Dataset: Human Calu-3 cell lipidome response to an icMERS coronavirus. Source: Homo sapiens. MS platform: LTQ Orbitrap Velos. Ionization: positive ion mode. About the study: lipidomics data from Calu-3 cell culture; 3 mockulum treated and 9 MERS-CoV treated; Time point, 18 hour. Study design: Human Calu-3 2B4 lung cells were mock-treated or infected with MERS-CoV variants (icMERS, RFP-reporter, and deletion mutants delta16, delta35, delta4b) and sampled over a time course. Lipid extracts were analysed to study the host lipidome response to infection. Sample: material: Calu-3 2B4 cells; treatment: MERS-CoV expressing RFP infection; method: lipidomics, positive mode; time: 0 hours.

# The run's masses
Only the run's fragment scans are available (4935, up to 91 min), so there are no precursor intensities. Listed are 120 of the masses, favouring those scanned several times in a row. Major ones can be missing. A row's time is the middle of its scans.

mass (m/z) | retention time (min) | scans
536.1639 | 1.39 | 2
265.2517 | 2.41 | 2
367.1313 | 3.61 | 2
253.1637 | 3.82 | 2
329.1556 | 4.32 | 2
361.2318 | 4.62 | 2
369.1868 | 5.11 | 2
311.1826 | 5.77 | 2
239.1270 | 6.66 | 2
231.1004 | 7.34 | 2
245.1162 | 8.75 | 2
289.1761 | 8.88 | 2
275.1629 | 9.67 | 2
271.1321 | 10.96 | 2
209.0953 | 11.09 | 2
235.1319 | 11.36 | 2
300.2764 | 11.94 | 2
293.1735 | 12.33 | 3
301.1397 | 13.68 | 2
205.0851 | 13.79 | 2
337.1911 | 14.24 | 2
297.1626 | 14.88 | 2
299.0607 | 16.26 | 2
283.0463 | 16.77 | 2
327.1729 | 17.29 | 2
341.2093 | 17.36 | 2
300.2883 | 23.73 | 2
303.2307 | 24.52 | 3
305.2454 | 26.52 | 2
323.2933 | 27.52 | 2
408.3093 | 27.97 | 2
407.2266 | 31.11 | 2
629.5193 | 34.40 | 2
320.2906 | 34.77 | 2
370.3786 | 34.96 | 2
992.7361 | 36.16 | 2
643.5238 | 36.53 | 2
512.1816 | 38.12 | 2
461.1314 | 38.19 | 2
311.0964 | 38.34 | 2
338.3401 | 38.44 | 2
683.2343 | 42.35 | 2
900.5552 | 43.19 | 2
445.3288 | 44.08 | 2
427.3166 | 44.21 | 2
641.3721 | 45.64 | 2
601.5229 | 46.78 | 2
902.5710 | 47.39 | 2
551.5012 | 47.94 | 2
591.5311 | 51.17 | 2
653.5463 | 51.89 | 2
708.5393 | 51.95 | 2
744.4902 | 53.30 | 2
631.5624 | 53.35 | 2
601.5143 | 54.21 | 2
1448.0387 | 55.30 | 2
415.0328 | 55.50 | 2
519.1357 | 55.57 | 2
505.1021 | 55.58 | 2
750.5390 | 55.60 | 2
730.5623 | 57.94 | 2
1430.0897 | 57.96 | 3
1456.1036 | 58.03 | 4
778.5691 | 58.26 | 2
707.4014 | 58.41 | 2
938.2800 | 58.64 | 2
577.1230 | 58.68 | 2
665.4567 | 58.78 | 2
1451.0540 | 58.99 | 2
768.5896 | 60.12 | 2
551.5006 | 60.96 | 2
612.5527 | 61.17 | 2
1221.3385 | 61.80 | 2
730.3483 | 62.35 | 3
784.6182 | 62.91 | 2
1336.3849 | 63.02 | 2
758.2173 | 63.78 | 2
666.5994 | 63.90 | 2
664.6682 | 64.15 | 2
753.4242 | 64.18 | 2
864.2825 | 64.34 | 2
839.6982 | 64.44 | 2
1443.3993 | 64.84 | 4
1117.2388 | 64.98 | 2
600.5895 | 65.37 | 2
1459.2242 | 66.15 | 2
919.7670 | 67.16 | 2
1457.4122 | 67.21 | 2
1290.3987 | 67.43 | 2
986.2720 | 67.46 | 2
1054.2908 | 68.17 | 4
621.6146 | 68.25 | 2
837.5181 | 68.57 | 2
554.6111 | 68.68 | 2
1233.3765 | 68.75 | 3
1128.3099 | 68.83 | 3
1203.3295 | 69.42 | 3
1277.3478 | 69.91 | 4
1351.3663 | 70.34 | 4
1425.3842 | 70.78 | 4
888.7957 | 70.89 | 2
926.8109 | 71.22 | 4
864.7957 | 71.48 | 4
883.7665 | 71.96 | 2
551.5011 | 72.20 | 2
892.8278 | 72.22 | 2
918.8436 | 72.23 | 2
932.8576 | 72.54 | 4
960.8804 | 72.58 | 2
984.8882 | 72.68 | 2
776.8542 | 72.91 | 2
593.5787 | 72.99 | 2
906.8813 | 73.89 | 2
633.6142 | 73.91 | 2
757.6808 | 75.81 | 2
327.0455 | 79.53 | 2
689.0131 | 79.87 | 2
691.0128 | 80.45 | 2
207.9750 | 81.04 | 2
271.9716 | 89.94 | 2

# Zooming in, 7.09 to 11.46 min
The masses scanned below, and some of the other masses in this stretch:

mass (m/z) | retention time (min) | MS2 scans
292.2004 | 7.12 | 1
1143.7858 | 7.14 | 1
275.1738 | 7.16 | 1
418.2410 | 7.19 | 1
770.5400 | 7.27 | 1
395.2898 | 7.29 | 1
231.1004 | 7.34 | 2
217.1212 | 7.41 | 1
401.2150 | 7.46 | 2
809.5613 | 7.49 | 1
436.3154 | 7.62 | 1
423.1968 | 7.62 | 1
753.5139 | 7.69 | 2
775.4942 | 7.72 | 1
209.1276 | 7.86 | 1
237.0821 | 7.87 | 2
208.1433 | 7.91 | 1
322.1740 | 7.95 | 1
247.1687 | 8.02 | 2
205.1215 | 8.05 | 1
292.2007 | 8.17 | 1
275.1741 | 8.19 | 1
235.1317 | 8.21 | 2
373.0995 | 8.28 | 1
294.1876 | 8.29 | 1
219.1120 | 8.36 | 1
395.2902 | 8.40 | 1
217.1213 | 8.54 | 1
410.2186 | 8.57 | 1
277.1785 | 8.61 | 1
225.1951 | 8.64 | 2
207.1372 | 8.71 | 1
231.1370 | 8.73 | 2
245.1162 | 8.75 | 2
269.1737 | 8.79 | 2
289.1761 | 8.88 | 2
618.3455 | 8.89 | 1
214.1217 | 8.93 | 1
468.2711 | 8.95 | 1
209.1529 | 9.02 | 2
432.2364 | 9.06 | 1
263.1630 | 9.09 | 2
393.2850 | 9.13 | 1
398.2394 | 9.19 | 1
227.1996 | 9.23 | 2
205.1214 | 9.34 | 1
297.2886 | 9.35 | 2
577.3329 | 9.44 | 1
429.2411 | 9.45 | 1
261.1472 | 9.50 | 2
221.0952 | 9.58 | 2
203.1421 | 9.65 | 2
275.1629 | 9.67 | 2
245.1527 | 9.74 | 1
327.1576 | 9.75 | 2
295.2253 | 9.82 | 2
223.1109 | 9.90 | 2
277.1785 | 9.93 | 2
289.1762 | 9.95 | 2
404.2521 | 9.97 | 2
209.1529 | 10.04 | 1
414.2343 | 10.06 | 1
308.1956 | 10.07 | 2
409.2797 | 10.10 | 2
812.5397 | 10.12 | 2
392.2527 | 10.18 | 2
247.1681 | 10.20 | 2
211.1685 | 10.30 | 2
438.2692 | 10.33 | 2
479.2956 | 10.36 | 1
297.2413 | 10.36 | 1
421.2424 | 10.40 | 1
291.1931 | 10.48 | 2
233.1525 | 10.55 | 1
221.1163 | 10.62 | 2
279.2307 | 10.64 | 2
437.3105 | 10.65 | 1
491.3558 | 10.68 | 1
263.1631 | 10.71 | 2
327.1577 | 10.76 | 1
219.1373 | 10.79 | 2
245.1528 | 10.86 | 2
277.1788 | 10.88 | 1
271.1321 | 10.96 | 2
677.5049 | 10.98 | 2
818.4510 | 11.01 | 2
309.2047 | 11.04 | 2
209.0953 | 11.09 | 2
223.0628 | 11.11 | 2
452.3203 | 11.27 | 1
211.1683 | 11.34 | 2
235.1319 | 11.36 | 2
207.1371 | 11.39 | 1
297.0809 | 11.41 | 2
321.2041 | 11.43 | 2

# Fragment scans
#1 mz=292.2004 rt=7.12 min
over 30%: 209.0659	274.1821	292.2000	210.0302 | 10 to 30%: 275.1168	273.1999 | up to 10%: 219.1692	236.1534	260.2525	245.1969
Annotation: Best ion formula, uncertain: C16H26N3O2+. A better scan would help confirm this. Much of the strong signal is not assigned to this ion.

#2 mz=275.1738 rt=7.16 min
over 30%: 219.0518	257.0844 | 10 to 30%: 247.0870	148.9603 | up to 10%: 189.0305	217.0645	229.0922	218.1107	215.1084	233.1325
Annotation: Best ion formula, uncertain: C16H23N2O2+. A better scan would help confirm this. Much of the strong signal is not assigned to this ion.

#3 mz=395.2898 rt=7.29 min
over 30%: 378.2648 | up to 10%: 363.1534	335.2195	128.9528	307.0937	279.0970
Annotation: Best ion formula, uncertain: C23H35N6+. A better scan would help confirm this.
Fragment ions:
- 378.2648 C23H32N5+ loss of NH3

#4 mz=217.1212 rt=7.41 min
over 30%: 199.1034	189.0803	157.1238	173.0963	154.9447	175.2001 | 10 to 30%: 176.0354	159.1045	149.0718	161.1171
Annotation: Best ion formula, uncertain: C14H17O2+. A better scan would help confirm this. Much of the strong signal is not assigned to this ion.

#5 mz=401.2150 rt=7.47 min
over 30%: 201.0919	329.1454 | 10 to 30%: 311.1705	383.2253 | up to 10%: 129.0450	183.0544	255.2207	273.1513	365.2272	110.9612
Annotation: Composition C20H33O8+; not identified further. A better scan would help confirm this.

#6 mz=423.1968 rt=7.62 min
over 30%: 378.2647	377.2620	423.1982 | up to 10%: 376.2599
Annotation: Composition C20H32NaO8+; not identified further. This ion alone may not settle the call. Much of the strong signal is not assigned to this ion.

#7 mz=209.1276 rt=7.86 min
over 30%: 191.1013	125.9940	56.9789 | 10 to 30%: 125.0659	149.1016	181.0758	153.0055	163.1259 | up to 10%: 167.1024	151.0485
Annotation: Best ion formula, uncertain: C11H17N2O2+. Much of the strong signal is not assigned to this ion.

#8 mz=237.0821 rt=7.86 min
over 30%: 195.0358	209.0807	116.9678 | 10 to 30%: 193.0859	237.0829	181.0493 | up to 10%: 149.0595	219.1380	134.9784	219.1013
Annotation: Likely inorganic or metal-containing ion.

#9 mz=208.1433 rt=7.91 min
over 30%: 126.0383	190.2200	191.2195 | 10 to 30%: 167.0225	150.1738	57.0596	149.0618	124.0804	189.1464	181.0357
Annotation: Best ion formula, uncertain: C11H18N3O+. A better scan would help confirm this. Much of the strong signal is not assigned to this ion.

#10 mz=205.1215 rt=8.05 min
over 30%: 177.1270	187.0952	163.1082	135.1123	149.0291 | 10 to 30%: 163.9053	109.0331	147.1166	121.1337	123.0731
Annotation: Best ion formula, uncertain: C13H17O2+. Much of the strong signal is not assigned to this ion.

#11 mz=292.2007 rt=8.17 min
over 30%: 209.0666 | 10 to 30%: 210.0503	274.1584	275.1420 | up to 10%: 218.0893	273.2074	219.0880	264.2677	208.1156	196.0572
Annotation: Composition C16H26N3O2+; not identified further. A better scan would help confirm this. Much of the strong signal is not assigned to this ion.

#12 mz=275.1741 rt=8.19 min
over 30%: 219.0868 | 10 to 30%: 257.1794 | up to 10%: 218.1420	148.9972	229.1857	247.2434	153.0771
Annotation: Best ion formula, uncertain: C16H23N2O2+. A better scan would help confirm this. Much of the strong signal is not assigned to this ion.

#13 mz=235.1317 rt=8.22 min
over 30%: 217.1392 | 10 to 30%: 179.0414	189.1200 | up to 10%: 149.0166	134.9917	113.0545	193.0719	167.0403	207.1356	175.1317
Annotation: Composition C14H19O3+; not identified further. A better scan would help confirm this. Much of the strong signal is not assigned to this ion.

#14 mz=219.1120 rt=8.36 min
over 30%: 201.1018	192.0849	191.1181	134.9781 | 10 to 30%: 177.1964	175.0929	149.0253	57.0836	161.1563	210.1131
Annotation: Composition C12H15N2O2+; not identified further. Much of the strong signal is not assigned to this ion.

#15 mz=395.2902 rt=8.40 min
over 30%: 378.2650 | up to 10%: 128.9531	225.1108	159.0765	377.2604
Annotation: Neutral losses: NH3 to 378.2650. Candidate ion formulas, none certain: C22H39N2O4+, score 0.68.

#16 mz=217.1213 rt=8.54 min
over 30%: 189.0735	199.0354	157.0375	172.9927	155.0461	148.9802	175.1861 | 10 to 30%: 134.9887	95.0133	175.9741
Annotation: Best ion formula, uncertain: C14H17O2+. A better scan would help confirm this. Much of the strong signal is not assigned to this ion.

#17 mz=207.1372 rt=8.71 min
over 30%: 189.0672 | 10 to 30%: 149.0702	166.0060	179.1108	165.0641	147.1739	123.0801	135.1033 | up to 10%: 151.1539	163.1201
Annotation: Composition C13H19O2+; not identified further. A better scan would help confirm this. Much of the strong signal is not assigned to this ion.

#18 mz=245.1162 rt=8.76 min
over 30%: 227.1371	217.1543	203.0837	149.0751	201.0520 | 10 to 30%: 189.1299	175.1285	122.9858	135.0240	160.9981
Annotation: Composition C15H17O3+; not identified further. A better scan would help confirm this. Much of the strong signal is not assigned to this ion.

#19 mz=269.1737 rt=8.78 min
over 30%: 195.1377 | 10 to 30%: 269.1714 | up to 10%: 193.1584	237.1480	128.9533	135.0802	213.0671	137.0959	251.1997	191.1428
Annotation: Likely formula C15H24O4 ([M+H]+, ion C15H25O4+).
Fragment ions:
- 269.1714 C15H25O4+ (precursor)
- 237.1480 C14H21O3+ loss of CH4O
- 195.1377 C12H19O2+ loss of C3H6O2
- 193.1584 C13H21O+ loss of C2H4O3
- 191.1428 C13H19O+ loss of C2H6O3
- 137.0959 C9H13O+
- 135.0802 C9H11O+

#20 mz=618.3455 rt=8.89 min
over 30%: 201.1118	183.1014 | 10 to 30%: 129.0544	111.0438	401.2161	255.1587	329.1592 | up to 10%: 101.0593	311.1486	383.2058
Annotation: Tentatively (AA-BD)3 cyclic, O=C1CCCCC(=O)OCCCCOC(=O)CCCCC(=O)OCCCCOC(=O)CCCCC(=O)OCCCCO1 (C30H48O12, [M+NH4]+). Class: Carboxylic acids and derivatives.
Fragment ions:
- 401.2161 C20H33O8+
- 383.2058 C20H31O7+
- 329.1592 C16H25O7+
- 311.1486 C16H23O6+
- 255.1587 C14H23O4+
- 201.1118 C10H17O4+
- 183.1014 C10H15O3+
- 129.0544 C6H9O3+
- 111.0438 C6H7O2+
- 101.0593 C5H9O2+
Structure candidates for C30H48O12 [M+NH4]+, most likely first:
- 67% (AA-BD)3 cyclic, O=C1CCCCC(=O)OCCCCOC(=O)CCCCC(=O)OCCCCOC(=O)CCCCC(=O)OCCCCO1
- 33% not listed

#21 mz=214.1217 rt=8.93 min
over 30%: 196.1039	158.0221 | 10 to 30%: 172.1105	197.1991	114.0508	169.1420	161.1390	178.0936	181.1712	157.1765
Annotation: Composition C14H16NO+; not identified further. A better scan would help confirm this. Much of the strong signal is not assigned to this ion.

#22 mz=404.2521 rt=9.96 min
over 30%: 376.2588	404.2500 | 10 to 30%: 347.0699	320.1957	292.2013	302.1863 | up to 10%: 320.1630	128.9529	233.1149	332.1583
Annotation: Best ion formula, uncertain: C22H34N3O4+.
Fragment ions:
- 404.2500 C22H34N3O4+ (precursor)
- 376.2588 C21H34N3O3+ loss of CO
- 320.1957 C17H26N3O3+ loss of C5H8O
- 302.1863 C17H24N3O2+
- 292.2013 C16H26N3O2+

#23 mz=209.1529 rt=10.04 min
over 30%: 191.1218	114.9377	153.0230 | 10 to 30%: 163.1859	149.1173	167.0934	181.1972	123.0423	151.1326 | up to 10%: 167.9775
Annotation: Best ion formula, uncertain: C13H21O2+. A better scan would help confirm this. Much of the strong signal is not assigned to this ion.

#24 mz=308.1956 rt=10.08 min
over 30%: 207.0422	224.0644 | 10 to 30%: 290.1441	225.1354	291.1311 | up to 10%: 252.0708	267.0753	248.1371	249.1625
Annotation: Composition C16H26N3O3+; not identified further. A better scan would help confirm this. Much of the strong signal is not assigned to this ion.

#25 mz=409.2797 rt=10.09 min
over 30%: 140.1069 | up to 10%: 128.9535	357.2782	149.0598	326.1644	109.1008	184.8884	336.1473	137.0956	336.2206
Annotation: Best ion formula, uncertain: C21H37N4O4+. This ion alone may not settle the call.
Fragment ions:
- 149.0598 C9H9O2+
- 140.1069 C8H14NO+
- 109.1008 C8H13+

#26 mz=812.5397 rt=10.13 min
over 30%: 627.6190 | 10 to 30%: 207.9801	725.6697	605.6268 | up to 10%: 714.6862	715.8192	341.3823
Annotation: Best ion formula, uncertain: C44H79NO10P+. A better scan would help confirm this. Much of the strong signal is not assigned to this ion.

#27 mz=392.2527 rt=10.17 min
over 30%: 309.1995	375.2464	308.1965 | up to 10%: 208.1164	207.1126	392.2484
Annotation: Composition C21H34N3O4+; not identified further. A better scan would help confirm this. Much of the strong signal is not assigned to this ion.

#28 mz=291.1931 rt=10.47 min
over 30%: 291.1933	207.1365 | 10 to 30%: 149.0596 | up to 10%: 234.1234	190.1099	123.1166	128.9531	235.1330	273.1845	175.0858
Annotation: Neutral losses: H2O to 273.1845. By mass alone: 123.1166 C9H15+.

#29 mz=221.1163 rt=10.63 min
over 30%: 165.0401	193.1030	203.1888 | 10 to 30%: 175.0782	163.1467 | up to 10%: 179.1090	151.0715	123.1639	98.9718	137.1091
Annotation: Composition C13H17O3+; not identified further. A better scan would help confirm this. Much of the strong signal is not assigned to this ion.

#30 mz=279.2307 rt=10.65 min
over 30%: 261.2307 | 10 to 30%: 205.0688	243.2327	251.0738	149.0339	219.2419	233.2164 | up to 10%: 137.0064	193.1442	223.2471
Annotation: Best ion formula, uncertain: C18H31O2+. Much of the strong signal is not assigned to this ion.

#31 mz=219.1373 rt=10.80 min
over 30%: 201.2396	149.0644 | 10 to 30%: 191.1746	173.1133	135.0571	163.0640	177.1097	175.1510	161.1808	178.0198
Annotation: Composition C14H19O2+; not identified further. A better scan would help confirm this. Much of the strong signal is not assigned to this ion.

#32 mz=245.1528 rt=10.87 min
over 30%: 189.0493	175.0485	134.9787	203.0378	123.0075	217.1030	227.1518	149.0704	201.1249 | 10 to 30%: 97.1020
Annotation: Composition C16H21O2+; not identified further. A better scan would help confirm this. Much of the strong signal is not assigned to this ion.

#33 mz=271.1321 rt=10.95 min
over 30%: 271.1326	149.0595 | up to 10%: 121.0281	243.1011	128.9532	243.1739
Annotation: [M+H]+ of C17H18O3, probably bis(4-ethoxyphenyl)methanone, CCOc1ccc(C(=O)c2ccc(OCC)cc2)cc1. Class: Benzene and substituted derivatives.
Fragment ions:
- 271.1326 C17H19O3+ (precursor)
- 149.0595 C9H9O2+ (piece *C(=O)c1ccc(OCC)cc1)
- 121.0281 C7H5O2+
Structure candidates for C17H18O3 [M+H]+, most likely first:
- 75% bis(4-ethoxyphenyl)methanone, CCOc1ccc(C(=O)c2ccc(OCC)cc2)cc1
- 3% bis(3-ethyl-4-hydroxyphenyl)methanone, CCc1cc(C(=O)c2ccc(O)c(CC)c2)ccc1O
- 22% not listed

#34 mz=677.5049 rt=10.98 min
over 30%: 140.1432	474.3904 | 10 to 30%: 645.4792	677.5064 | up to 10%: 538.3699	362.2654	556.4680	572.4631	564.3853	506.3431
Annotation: Neutral losses: CH4O to 645.4792. By mass alone: 140.1432 C9H18N+. Candidate ion formulas, none certain: C37H70N2NaO7+, score 0.13.

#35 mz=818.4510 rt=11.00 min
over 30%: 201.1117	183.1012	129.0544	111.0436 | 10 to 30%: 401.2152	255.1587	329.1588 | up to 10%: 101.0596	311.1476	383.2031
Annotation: Tentatively O=C1CCCCC(=O)OCCCCOC(=O)CCCCC(=O)OCCCCOC(=O)CCCCC(=O)OCCCCOC(=O)CCCCC(=O)OCCCCO1 (C40H64O16, [M+NH4]+).
Fragment ions:
- 401.2152 C20H33O8+
- 329.1588 C16H25O7+
- 311.1476 C16H23O6+
- 255.1587 C14H23O4+
- 201.1117 C10H17O4+
- 183.1012 C10H15O3+
- 129.0544 C6H9O3+
- 111.0436 C6H7O2+
- 101.0596 C5H9O2+
Structure candidates for C40H64O16 [M+NH4]+, most likely first:
- 60% O=C1CCCCC(=O)OCCCCOC(=O)CCCCC(=O)OCCCCOC(=O)CCCCC(=O)OCCCCOC(=O)CCCCC(=O)OCCCCO1
- 40% not listed

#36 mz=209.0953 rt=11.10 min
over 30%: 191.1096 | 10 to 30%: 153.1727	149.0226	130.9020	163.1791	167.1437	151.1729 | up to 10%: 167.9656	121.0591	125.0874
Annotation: Composition C15H13O+; not identified further. A better scan would help confirm this. Much of the strong signal is not assigned to this ion.

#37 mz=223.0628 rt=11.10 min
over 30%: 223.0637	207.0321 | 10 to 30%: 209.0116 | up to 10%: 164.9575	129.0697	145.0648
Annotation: Likely siloxane background ion.

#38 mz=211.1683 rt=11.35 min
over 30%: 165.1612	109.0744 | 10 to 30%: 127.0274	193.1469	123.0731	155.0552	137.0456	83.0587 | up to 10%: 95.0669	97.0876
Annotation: Composition C13H23O2+; not identified further. A better scan would help confirm this. Much of the strong signal is not assigned to this ion.

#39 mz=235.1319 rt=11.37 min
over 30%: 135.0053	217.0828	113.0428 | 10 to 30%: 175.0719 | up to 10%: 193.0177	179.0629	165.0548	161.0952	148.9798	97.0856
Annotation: Composition C14H19O3+; not identified further. A better scan would help confirm this. Much of the strong signal is not assigned to this ion.

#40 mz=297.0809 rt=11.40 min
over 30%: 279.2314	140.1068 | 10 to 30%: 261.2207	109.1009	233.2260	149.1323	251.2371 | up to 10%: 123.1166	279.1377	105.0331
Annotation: No confident match or formula.

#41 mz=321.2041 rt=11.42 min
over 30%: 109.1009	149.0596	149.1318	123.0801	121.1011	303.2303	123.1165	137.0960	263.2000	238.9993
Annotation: Likely formula C19H28O4 ([M+H]+, ion C19H29O4+).
Fragment ions:
- 263.2000 C17H27O2+ loss of C2H2O2
- 149.1318 C11H17+
- 149.0596 C9H9O2+
- 137.0960 C9H13O+
- 123.1165 C9H15+
- 123.0801 C8H11O+
- 121.1011 C9H13+
- 109.1009 C8H13+

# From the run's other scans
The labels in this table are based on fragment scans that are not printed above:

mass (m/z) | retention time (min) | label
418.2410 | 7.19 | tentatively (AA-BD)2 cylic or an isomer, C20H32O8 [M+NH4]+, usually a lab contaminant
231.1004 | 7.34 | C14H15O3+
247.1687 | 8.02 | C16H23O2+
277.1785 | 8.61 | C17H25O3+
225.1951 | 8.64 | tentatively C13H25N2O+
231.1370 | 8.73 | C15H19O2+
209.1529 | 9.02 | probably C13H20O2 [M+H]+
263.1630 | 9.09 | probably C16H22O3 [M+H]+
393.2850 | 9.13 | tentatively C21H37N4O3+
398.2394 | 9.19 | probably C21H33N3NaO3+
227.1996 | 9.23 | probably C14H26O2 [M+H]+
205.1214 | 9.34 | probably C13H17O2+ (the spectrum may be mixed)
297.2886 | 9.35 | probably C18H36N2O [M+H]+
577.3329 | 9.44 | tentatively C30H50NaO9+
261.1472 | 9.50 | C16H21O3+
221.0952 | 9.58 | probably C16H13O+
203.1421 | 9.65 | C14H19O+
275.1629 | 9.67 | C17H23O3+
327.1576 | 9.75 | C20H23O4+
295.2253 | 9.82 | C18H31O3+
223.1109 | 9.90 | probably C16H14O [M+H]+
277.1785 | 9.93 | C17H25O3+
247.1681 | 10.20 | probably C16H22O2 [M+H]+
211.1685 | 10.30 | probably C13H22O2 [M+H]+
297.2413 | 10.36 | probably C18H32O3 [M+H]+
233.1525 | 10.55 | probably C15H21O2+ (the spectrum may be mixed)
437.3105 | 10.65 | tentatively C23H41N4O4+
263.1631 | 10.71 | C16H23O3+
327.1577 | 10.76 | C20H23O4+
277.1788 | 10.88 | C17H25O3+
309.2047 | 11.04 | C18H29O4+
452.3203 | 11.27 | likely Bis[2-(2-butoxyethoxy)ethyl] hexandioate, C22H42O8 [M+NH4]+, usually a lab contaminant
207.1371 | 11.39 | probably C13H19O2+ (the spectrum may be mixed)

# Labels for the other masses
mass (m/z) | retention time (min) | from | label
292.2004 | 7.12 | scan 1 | tentatively C16H26N3O2+ (the spectrum may be mixed)
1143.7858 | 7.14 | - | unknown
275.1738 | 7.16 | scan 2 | tentatively C16H23N2O2+ (the spectrum may be mixed)
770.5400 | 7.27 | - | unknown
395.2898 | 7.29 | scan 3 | tentatively C23H35N6+
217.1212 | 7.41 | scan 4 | tentatively C14H17O2+ (the spectrum may be mixed)
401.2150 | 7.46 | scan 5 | probably C20H33O8+
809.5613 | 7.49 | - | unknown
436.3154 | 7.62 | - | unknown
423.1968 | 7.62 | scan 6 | probably C20H32NaO8+ (the spectrum may be mixed)
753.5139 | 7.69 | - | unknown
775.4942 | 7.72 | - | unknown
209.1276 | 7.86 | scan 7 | tentatively C11H17N2O2+ (the spectrum may be mixed)
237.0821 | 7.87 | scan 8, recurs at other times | probably an inorganic or metal-containing ion (perhaps background, or a peak's tail)
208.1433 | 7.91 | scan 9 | tentatively C11H18N3O+ (the spectrum may be mixed)
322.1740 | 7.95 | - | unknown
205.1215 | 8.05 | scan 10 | tentatively C13H17O2+ (the spectrum may be mixed)
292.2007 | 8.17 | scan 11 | probably C16H26N3O2+ (the spectrum may be mixed)
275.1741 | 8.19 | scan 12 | tentatively C16H23N2O2+ (the spectrum may be mixed)
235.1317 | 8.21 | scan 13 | probably C14H19O3+ (the spectrum may be mixed)
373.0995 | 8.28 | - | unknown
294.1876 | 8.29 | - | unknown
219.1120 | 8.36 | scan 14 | probably C12H15N2O2+ (the spectrum may be mixed)
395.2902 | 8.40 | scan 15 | unknown
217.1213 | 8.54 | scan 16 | tentatively C14H17O2+ (the spectrum may be mixed)
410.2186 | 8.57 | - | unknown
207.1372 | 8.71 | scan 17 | probably C13H19O2+ (the spectrum may be mixed)
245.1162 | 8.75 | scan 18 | probably C15H17O3+ (the spectrum may be mixed)
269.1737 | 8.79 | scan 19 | probably C15H24O4 [M+H]+
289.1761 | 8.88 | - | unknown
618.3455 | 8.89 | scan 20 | tentatively (AA-BD)3 cyclic, C30H48O12 [M+NH4]+, usually a lab contaminant
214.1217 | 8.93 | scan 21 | probably C14H16NO+ (the spectrum may be mixed)
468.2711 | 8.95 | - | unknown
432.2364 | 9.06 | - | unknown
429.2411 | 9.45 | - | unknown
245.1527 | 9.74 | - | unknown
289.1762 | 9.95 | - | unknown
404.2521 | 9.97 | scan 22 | tentatively C22H34N3O4+
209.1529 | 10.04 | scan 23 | tentatively C13H21O2+ (the spectrum may be mixed)
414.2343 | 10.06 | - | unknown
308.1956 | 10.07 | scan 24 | probably C16H26N3O3+ (the spectrum may be mixed)
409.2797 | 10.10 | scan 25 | tentatively C21H37N4O4+
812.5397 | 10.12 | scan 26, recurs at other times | tentatively C44H79NO10P+ (the spectrum may be mixed) (perhaps background, or a peak's tail)
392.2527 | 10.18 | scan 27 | probably C21H34N3O4+ (the spectrum may be mixed)
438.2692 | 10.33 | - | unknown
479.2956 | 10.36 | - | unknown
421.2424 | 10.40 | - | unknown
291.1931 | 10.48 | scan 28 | unknown
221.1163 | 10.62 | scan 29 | probably C13H17O3+ (the spectrum may be mixed)
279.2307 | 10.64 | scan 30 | tentatively C18H31O2+ (the spectrum may be mixed)
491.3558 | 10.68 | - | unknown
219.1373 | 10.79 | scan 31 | probably C14H19O2+ (the spectrum may be mixed)
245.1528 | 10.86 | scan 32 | probably C16H21O2+ (the spectrum may be mixed)
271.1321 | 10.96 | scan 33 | likely bis(4-ethoxyphenyl)methanone, C17H18O3 [M+H]+
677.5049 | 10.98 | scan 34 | unknown
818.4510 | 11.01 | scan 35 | tentatively O=C1CCCCC(=O)OCCCCOC(=O)CCCCC(=O)OCCCCOC(=O)CCCCC(=O)OCCCCOC(=O)CCCCC(=O)OCCCCO1, C40H64O16 [M+NH4]+, usually a lab contaminant
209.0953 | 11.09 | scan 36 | probably C15H13O+ (the spectrum may be mixed)
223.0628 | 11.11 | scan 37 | probably a siloxane background ion
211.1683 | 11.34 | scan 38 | probably C13H23O2+ (the spectrum may be mixed)
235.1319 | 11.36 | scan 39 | probably C14H19O3+ (the spectrum may be mixed)
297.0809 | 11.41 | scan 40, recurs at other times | unknown (perhaps background, or a peak's tail)
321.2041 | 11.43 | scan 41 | probably C19H28O4 [M+H]+